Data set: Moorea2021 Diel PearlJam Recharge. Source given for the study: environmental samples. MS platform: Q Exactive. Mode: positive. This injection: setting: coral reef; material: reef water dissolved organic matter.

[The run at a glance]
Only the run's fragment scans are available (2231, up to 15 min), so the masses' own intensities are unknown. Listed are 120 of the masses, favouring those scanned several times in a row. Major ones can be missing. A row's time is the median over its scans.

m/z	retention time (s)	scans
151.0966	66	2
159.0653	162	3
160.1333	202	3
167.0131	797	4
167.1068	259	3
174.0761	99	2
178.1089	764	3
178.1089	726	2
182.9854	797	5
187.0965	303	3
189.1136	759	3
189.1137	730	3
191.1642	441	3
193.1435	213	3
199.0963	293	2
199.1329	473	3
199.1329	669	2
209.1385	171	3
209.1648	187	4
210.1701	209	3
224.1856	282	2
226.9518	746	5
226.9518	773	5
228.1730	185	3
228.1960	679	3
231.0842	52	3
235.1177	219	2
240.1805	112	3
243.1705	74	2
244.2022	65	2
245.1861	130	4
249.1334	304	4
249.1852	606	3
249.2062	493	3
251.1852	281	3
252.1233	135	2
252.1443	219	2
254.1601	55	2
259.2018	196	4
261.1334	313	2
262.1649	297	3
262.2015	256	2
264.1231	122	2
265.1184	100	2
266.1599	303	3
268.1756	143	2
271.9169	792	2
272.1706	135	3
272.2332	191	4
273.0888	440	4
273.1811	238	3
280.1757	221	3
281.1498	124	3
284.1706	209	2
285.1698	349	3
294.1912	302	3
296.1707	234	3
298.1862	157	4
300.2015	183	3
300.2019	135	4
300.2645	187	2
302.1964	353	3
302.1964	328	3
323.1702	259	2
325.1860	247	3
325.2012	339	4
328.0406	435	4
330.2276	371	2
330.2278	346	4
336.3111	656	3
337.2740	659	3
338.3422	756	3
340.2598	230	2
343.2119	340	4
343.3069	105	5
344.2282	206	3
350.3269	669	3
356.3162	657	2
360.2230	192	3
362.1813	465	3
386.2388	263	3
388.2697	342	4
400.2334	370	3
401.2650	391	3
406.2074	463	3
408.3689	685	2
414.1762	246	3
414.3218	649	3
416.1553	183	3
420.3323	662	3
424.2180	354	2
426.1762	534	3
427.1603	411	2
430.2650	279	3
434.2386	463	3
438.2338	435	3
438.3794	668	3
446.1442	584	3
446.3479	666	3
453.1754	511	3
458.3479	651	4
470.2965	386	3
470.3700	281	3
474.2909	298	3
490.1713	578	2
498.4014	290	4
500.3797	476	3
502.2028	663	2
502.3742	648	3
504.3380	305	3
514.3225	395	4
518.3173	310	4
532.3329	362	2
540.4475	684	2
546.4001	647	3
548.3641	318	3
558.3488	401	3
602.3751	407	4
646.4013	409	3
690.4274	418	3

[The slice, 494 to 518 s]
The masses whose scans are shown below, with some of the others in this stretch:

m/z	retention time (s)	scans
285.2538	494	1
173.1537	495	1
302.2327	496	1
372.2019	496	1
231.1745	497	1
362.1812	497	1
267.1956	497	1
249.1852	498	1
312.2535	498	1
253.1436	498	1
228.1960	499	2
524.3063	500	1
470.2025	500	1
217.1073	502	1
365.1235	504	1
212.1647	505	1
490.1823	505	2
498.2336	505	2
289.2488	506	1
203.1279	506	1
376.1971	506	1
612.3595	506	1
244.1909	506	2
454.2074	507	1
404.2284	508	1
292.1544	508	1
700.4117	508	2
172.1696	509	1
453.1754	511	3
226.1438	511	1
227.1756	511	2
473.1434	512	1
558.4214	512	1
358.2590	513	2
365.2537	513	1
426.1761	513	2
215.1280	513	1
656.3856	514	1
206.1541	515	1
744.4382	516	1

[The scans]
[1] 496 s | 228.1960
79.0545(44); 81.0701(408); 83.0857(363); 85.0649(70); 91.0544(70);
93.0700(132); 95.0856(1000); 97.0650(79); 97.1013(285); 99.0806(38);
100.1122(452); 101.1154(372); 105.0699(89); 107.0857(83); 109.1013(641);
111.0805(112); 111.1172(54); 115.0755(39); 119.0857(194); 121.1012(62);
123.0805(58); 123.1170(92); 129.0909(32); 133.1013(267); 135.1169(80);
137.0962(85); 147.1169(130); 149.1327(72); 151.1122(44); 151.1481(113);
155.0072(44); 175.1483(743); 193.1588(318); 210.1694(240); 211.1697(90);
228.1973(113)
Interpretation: The ion is C13H26NO2+. Estimated probability 1.00. Class: Fatty Acyls.
Peak assignments: 79.0545 = C6H7+; 81.0701 = C6H9+; 83.0857 = C6H11+; 85.0649 = C5H9O+; 91.0544 = C7H7+; 93.0700 = C7H9+; 95.0856 = C7H11+; 97.0650 = C6H9O+; 97.1013 = C7H13+; 100.1122 = C6H14N+; 105.0699 = C8H9+; 107.0857 = C8H11+; 109.1013 = C8H13+; 111.0805 = C7H11O+; 111.1172 = C8H15+; 119.0857 = C9H11+; 121.1012 = C9H13+; 123.0805 = C8H11O+; 123.1170 = C9H15+; 133.1013 = C10H13+; 135.1169 = C10H15+; 147.1169 = C11H15+; 149.1327 = C11H17+; 151.1122 = C10H15O+; 151.1481 = C11H19+ loss of C2H7NO2; 175.1483 = C13H19+ loss of 2 H2O + NH3; 193.1588 = C13H21O+ loss of H2O + NH3; 211.1697 = C13H23O2+ loss of NH3; 228.1973 = precursor

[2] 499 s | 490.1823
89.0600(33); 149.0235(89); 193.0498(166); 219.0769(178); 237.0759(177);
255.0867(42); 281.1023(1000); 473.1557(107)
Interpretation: Level 4: C23H28N3O9+.
Peak assignments: 149.0235 = C8H5O3+; 193.0498 = C10H9O4+; 219.0769 = C11H11N2O3+; 237.0759 = C12H13O5+; 255.0867 = C12H15O6+; 281.1023 = C14H17O6+; 473.1557 = C23H25N2O9+ loss of NH3

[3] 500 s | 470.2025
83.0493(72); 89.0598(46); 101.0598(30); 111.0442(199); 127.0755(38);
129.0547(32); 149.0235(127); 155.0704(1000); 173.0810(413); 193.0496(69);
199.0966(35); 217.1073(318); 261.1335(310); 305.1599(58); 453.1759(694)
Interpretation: C22H32NO10+; most likely C22H28O10 as [M+NH4]+. No structure assigned. Estimated probability 0.93. Class: Carboxylic acids and derivatives.
Structure candidates for C22H28O10 [M+NH4]+, most likely first: O=C1CCCCC(=O)OCCOCCOC(=O)c2ccccc2C(=O)OCCOCCO1, p=43%; O=C1CCCCC(=O)OCCOCCOC(=O)c2cccc(c2)C(=O)OCCOCCO1, p=5%; O=C1CCCCC(=O)OCCOC(=O)c2ccccc2C(=O)OCCOCCOCCO1 (in silico), p=4%; none of these, p=48%
Peak assignments: 83.0493 = C5H7O+; 89.0598 = C4H9O2+; 111.0442 = C6H7O2+; 149.0235 = C8H5O3+; 155.0704 = C8H11O3+; 173.0810 = C8H13O4+; 193.0496 = C10H9O4+; 217.1073 = C10H17O5+; 261.1335 = C12H21O6+; 305.1599 = C14H25O7+; 453.1759 = C22H29O10+ loss of NH3

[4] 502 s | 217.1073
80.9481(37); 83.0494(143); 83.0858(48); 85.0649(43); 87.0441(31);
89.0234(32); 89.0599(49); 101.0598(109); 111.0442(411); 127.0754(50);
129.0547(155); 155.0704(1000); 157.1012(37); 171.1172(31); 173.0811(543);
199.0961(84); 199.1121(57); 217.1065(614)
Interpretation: The ion is C10H17O5+. Estimated probability 0.99.
Peak assignments: 83.0494 = C5H7O+; 83.0858 = C6H11+; 85.0649 = C5H9O+; 89.0599 = C4H9O2+; 101.0598 = C5H9O2+; 111.0442 = C6H7O2+; 127.0754 = C7H11O2+ loss of C3H6O3; 129.0547 = C6H9O3+ loss of C4H8O2; 155.0704 = C8H11O3+ loss of C2H6O2; 173.0811 = C8H13O4+ loss of C2H4O; 199.0961 = C10H15O4+ loss of H2O; 217.1065 = precursor

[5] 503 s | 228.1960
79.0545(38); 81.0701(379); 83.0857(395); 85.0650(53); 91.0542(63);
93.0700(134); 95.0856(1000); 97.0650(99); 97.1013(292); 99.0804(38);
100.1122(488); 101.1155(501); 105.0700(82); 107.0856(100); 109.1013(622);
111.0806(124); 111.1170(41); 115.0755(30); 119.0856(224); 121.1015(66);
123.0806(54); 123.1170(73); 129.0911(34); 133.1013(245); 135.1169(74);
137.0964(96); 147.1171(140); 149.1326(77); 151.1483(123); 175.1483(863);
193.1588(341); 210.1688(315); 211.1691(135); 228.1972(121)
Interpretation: The ion is C13H26NO2+. Estimated probability 1.00. Class: Fatty Acyls.
Peak assignments: 81.0701 = C6H9+; 83.0857 = C6H11+; 85.0650 = C5H9O+; 91.0542 = C7H7+; 93.0700 = C7H9+; 95.0856 = C7H11+; 97.0650 = C6H9O+; 97.1013 = C7H13+; 100.1122 = C6H14N+; 105.0700 = C8H9+; 107.0856 = C8H11+; 109.1013 = C8H13+; 111.0806 = C7H11O+; 111.1170 = C8H15+; 119.0856 = C9H11+; 121.1015 = C9H13+; 123.0806 = C8H11O+; 123.1170 = C9H15+; 133.1013 = C10H13+; 135.1169 = C10H15+; 147.1171 = C11H15+; 149.1326 = C11H17+; 151.1483 = C11H19+ loss of C2H7NO2; 175.1483 = C13H19+ loss of 2 H2O + NH3; 193.1588 = C13H21O+ loss of H2O + NH3; 211.1691 = C13H23O2+ loss of NH3; 228.1972 = precursor

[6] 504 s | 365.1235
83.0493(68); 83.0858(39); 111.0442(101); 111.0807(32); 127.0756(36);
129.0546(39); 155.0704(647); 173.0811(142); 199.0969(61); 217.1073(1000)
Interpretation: Best ion formula, uncertain: C18H21O8+. Estimated probability 0.85.
Peak assignments: 83.0493 = C5H7O+; 111.0442 = C6H7O2+; 155.0704 = C8H11O3+; 173.0811 = C8H13O4+; 199.0969 = C10H15O4+; 217.1073 = C10H17O5+

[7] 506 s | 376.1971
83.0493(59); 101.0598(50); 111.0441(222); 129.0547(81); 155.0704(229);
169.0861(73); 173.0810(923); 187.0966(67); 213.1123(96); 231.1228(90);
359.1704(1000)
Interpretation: C17H30NO8+; most likely C17H26O8 as [M+NH4]+. No structure assigned. Estimated probability 0.99.
Peak assignments: 83.0493 = C5H7O+; 101.0598 = C5H9O2+; 111.0441 = C6H7O2+; 129.0547 = C6H9O3+; 155.0704 = C8H11O3+; 169.0861 = C9H13O3+; 173.0810 = C8H13O4+; 187.0966 = C9H15O4+; 213.1123 = C11H17O4+; 231.1228 = C11H19O5+; 359.1704 = C17H27O8+ loss of NH3

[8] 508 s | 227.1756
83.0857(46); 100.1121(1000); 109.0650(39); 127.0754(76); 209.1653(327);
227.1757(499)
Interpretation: The ion is C12H23N2O2+. Estimated probability 1.00.
Peak assignments: 83.0857 = C6H11+; 100.1121 = C6H14N+; 127.0754 = C7H11O2+; 209.1653 = C12H21N2O+ loss of H2O; 227.1757 = precursor

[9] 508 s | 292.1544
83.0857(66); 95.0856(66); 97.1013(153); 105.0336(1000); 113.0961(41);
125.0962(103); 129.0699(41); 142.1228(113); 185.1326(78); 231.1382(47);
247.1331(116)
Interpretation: The ion is C16H22NO4+. Estimated probability 0.99.
Peak assignments: 83.0857 = C6H11+; 95.0856 = C7H11+; 97.1013 = C7H13+; 105.0336 = C7H5O+; 113.0961 = C7H13O+; 125.0962 = C8H13O+; 129.0699 = C10H9+; 142.1228 = C8H16NO+; 185.1326 = C14H17+; 231.1382 = C15H19O2+ loss of CH3NO2; 247.1331 = C15H19O3+ loss of CH3NO

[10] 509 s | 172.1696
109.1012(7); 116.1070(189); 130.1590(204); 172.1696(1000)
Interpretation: C10H22NO+; most likely C10H21NO as [M+H]+. No structure assigned. Estimated probability 0.98. Class: Carboxylic acids and derivatives.
Structure candidates for C10H21NO [M+H]+, most likely first: N,N-Dibutylacetamide, CCCCN(CCCC)C(C)=O, p=17%; none of these, p=83%
Peak assignments: 116.1070 = C6H14NO+ loss of C4H8; 130.1590 = C8H20N+ loss of C2H2O; 172.1696 = precursor

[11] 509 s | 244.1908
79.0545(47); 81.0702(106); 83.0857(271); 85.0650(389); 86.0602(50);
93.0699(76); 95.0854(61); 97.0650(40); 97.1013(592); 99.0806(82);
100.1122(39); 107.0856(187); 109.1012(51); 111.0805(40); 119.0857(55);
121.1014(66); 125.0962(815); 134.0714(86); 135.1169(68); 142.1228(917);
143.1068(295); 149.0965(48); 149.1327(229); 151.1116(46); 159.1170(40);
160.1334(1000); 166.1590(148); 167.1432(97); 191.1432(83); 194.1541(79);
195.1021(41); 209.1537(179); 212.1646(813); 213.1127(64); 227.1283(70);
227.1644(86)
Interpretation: The ion is C13H26NO3+. Estimated probability 0.99.
Peak assignments: 79.0545 = C6H7+; 81.0702 = C6H9+; 83.0857 = C6H11+; 85.0650 = C5H9O+; 86.0602 = C4H8NO+; 93.0699 = C7H9+; 95.0854 = C7H11+; 97.0650 = C6H9O+; 97.1013 = C7H13+; 99.0806 = C6H11O+; 107.0856 = C8H11+; 109.1012 = C8H13+; 111.0805 = C7H11O+; 119.0857 = C9H11+; 121.1014 = C9H13+; 125.0962 = C8H13O+; 135.1169 = C10H15+; 142.1228 = C8H16NO+; 143.1068 = C8H15O2+; 149.0965 = C10H13O+; 149.1327 = C11H17+; 151.1116 = C10H15O+; 159.1170 = C12H15+; 160.1334 = C8H18NO2+ loss of C5H8O; 166.1590 = C11H20N+ loss of C2H6O3; 167.1432 = C11H19O+ loss of C2H7NO2; 191.1432 = C13H19O+ loss of 2 H2O + NH3; 194.1541 = C12H20NO+; 209.1537 = C13H21O2+ loss of H2O + NH3; 212.1646 = C12H22NO2+ loss of CH4O; 227.1644 = C13H23O3+ loss of NH3

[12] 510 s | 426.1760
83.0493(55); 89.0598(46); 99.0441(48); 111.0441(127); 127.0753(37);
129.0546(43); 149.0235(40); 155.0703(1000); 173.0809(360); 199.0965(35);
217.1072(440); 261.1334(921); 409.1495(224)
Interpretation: C20H28NO9+; most likely C20H24O9 as [M+NH4]+. No structure assigned. Estimated probability 0.99.
Structure candidates for C20H24O9 [M+NH4]+, most likely first: O=C1CCCCC(=O)OCCOC(=O)c2ccccc2C(=O)OCCOCCO1, p=42%; O=C1CCCCC(=O)OCCOC(=O)c2cccc(c2)C(=O)OCCOCCO1, p=12%; none of these, p=46%
Peak assignments: 83.0493 = C5H7O+; 89.0598 = C4H9O2+; 99.0441 = C5H7O2+; 111.0441 = C6H7O2+; 129.0546 = C6H9O3+; 155.0703 = C8H11O3+; 173.0809 = C8H13O4+; 217.1072 = C10H17O5+; 261.1334 = C12H21O6+; 409.1495 = C20H25O9+ loss of NH3

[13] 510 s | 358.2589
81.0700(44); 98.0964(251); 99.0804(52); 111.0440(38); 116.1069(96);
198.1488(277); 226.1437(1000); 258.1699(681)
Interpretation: Best ion formula, uncertain: C19H36NO5+. Estimated probability 0.71.
Peak assignments: 81.0700 = C6H9+; 98.0964 = C6H12N+; 99.0804 = C6H11O+; 116.1069 = C6H14NO+; 198.1488 = C11H20NO2+; 226.1437 = C12H20NO3+; 258.1699 = C13H24NO4+

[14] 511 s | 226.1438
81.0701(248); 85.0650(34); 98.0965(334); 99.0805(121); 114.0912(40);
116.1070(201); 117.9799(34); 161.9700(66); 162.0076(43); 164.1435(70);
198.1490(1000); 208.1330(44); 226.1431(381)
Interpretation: The ion is C12H20NO3+. Estimated probability 1.00.
Peak assignments: 81.0701 = C6H9+; 98.0965 = C6H12N+; 99.0805 = C6H11O+; 116.1070 = C6H14NO+; 164.1435 = C11H18N+ loss of CH2O3; 198.1490 = C11H20NO2+ loss of CO; 208.1330 = C12H18NO2+ loss of H2O; 226.1431 = precursor

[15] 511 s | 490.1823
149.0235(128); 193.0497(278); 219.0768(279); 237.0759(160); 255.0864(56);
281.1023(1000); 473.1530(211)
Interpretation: Precursor ion composition C23H28N3O9+; no structure assigned.
Peak assignments: 149.0235 = C8H5O3+; 193.0497 = C10H9O4+; 219.0768 = C11H11N2O3+; 237.0759 = C12H13O5+; 255.0864 = C12H15O6+; 281.1023 = C14H17O6+

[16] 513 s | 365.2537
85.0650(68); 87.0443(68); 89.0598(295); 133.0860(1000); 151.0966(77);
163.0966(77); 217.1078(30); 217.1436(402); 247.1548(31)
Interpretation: C18H37O7+; most likely C18H36O7 as [M+H]+. No structure assigned. Estimated probability 0.73.
Peak assignments: 85.0650 = C5H9O+; 87.0443 = C4H7O2+; 89.0598 = C4H9O2+; 133.0860 = C6H13O3+; 151.0966 = C6H15O4+; 163.0966 = C7H15O4+; 217.1436 = C11H21O4+

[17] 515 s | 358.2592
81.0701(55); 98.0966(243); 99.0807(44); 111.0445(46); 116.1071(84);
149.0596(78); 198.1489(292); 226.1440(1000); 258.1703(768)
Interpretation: Best ion formula, uncertain: C19H36NO5+. Estimated probability 0.71.
Peak assignments: 81.0701 = C6H9+; 98.0966 = C6H12N+; 99.0807 = C6H11O+; 111.0445 = C6H7O2+; 116.1071 = C6H14NO+; 149.0596 = C9H9O2+; 198.1489 = C11H20NO2+; 226.1440 = C12H20NO3+; 258.1703 = C13H24NO4+

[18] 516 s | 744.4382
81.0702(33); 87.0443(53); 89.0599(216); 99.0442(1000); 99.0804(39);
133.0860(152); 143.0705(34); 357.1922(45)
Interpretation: C34H66NO16+; most likely C34H62O16 as [M+NH4]+. No structure assigned. Estimated probability 0.99.
Peak assignments: 87.0443 = C4H7O2+; 89.0599 = C4H9O2+; 99.0442 = C5H7O2+; 133.0860 = C6H13O3+; 357.1922 = C18H29O7+

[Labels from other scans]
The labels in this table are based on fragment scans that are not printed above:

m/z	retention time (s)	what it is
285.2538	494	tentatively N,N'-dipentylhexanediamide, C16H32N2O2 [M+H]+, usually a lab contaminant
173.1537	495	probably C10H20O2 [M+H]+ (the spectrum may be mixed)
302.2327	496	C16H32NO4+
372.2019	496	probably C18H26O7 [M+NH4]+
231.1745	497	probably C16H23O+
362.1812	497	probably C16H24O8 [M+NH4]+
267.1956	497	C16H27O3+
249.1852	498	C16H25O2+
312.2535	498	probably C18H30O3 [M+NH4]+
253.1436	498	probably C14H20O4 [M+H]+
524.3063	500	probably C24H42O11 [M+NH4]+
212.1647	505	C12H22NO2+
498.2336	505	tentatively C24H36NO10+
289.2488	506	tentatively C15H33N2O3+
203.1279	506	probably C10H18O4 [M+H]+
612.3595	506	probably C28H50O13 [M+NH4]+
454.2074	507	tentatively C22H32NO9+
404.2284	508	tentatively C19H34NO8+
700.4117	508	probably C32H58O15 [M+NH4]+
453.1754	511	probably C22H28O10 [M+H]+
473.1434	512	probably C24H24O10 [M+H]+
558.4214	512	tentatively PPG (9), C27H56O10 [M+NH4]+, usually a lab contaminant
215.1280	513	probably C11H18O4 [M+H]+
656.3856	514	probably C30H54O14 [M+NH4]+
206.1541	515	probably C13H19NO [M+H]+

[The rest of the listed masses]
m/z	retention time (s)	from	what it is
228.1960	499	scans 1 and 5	C13H26NO2+
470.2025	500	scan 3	probably C22H28O10 [M+NH4]+
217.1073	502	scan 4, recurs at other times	C10H17O5+ (perhaps background, or a peak's tail)
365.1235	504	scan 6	tentatively C18H21O8+
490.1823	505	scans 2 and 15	C23H28N3O9+
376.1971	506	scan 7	probably C17H26O8 [M+NH4]+
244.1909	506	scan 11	C13H26NO3+
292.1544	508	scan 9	C16H22NO4+
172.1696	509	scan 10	probably C10H21NO [M+H]+
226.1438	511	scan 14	C12H20NO3+
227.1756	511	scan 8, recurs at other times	C12H23N2O2+ (perhaps background, or a peak's tail)
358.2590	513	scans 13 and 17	tentatively C19H36NO5+
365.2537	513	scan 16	probably C18H36O7 [M+H]+
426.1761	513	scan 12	probably C20H24O9 [M+NH4]+
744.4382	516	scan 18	probably C34H62O16 [M+NH4]+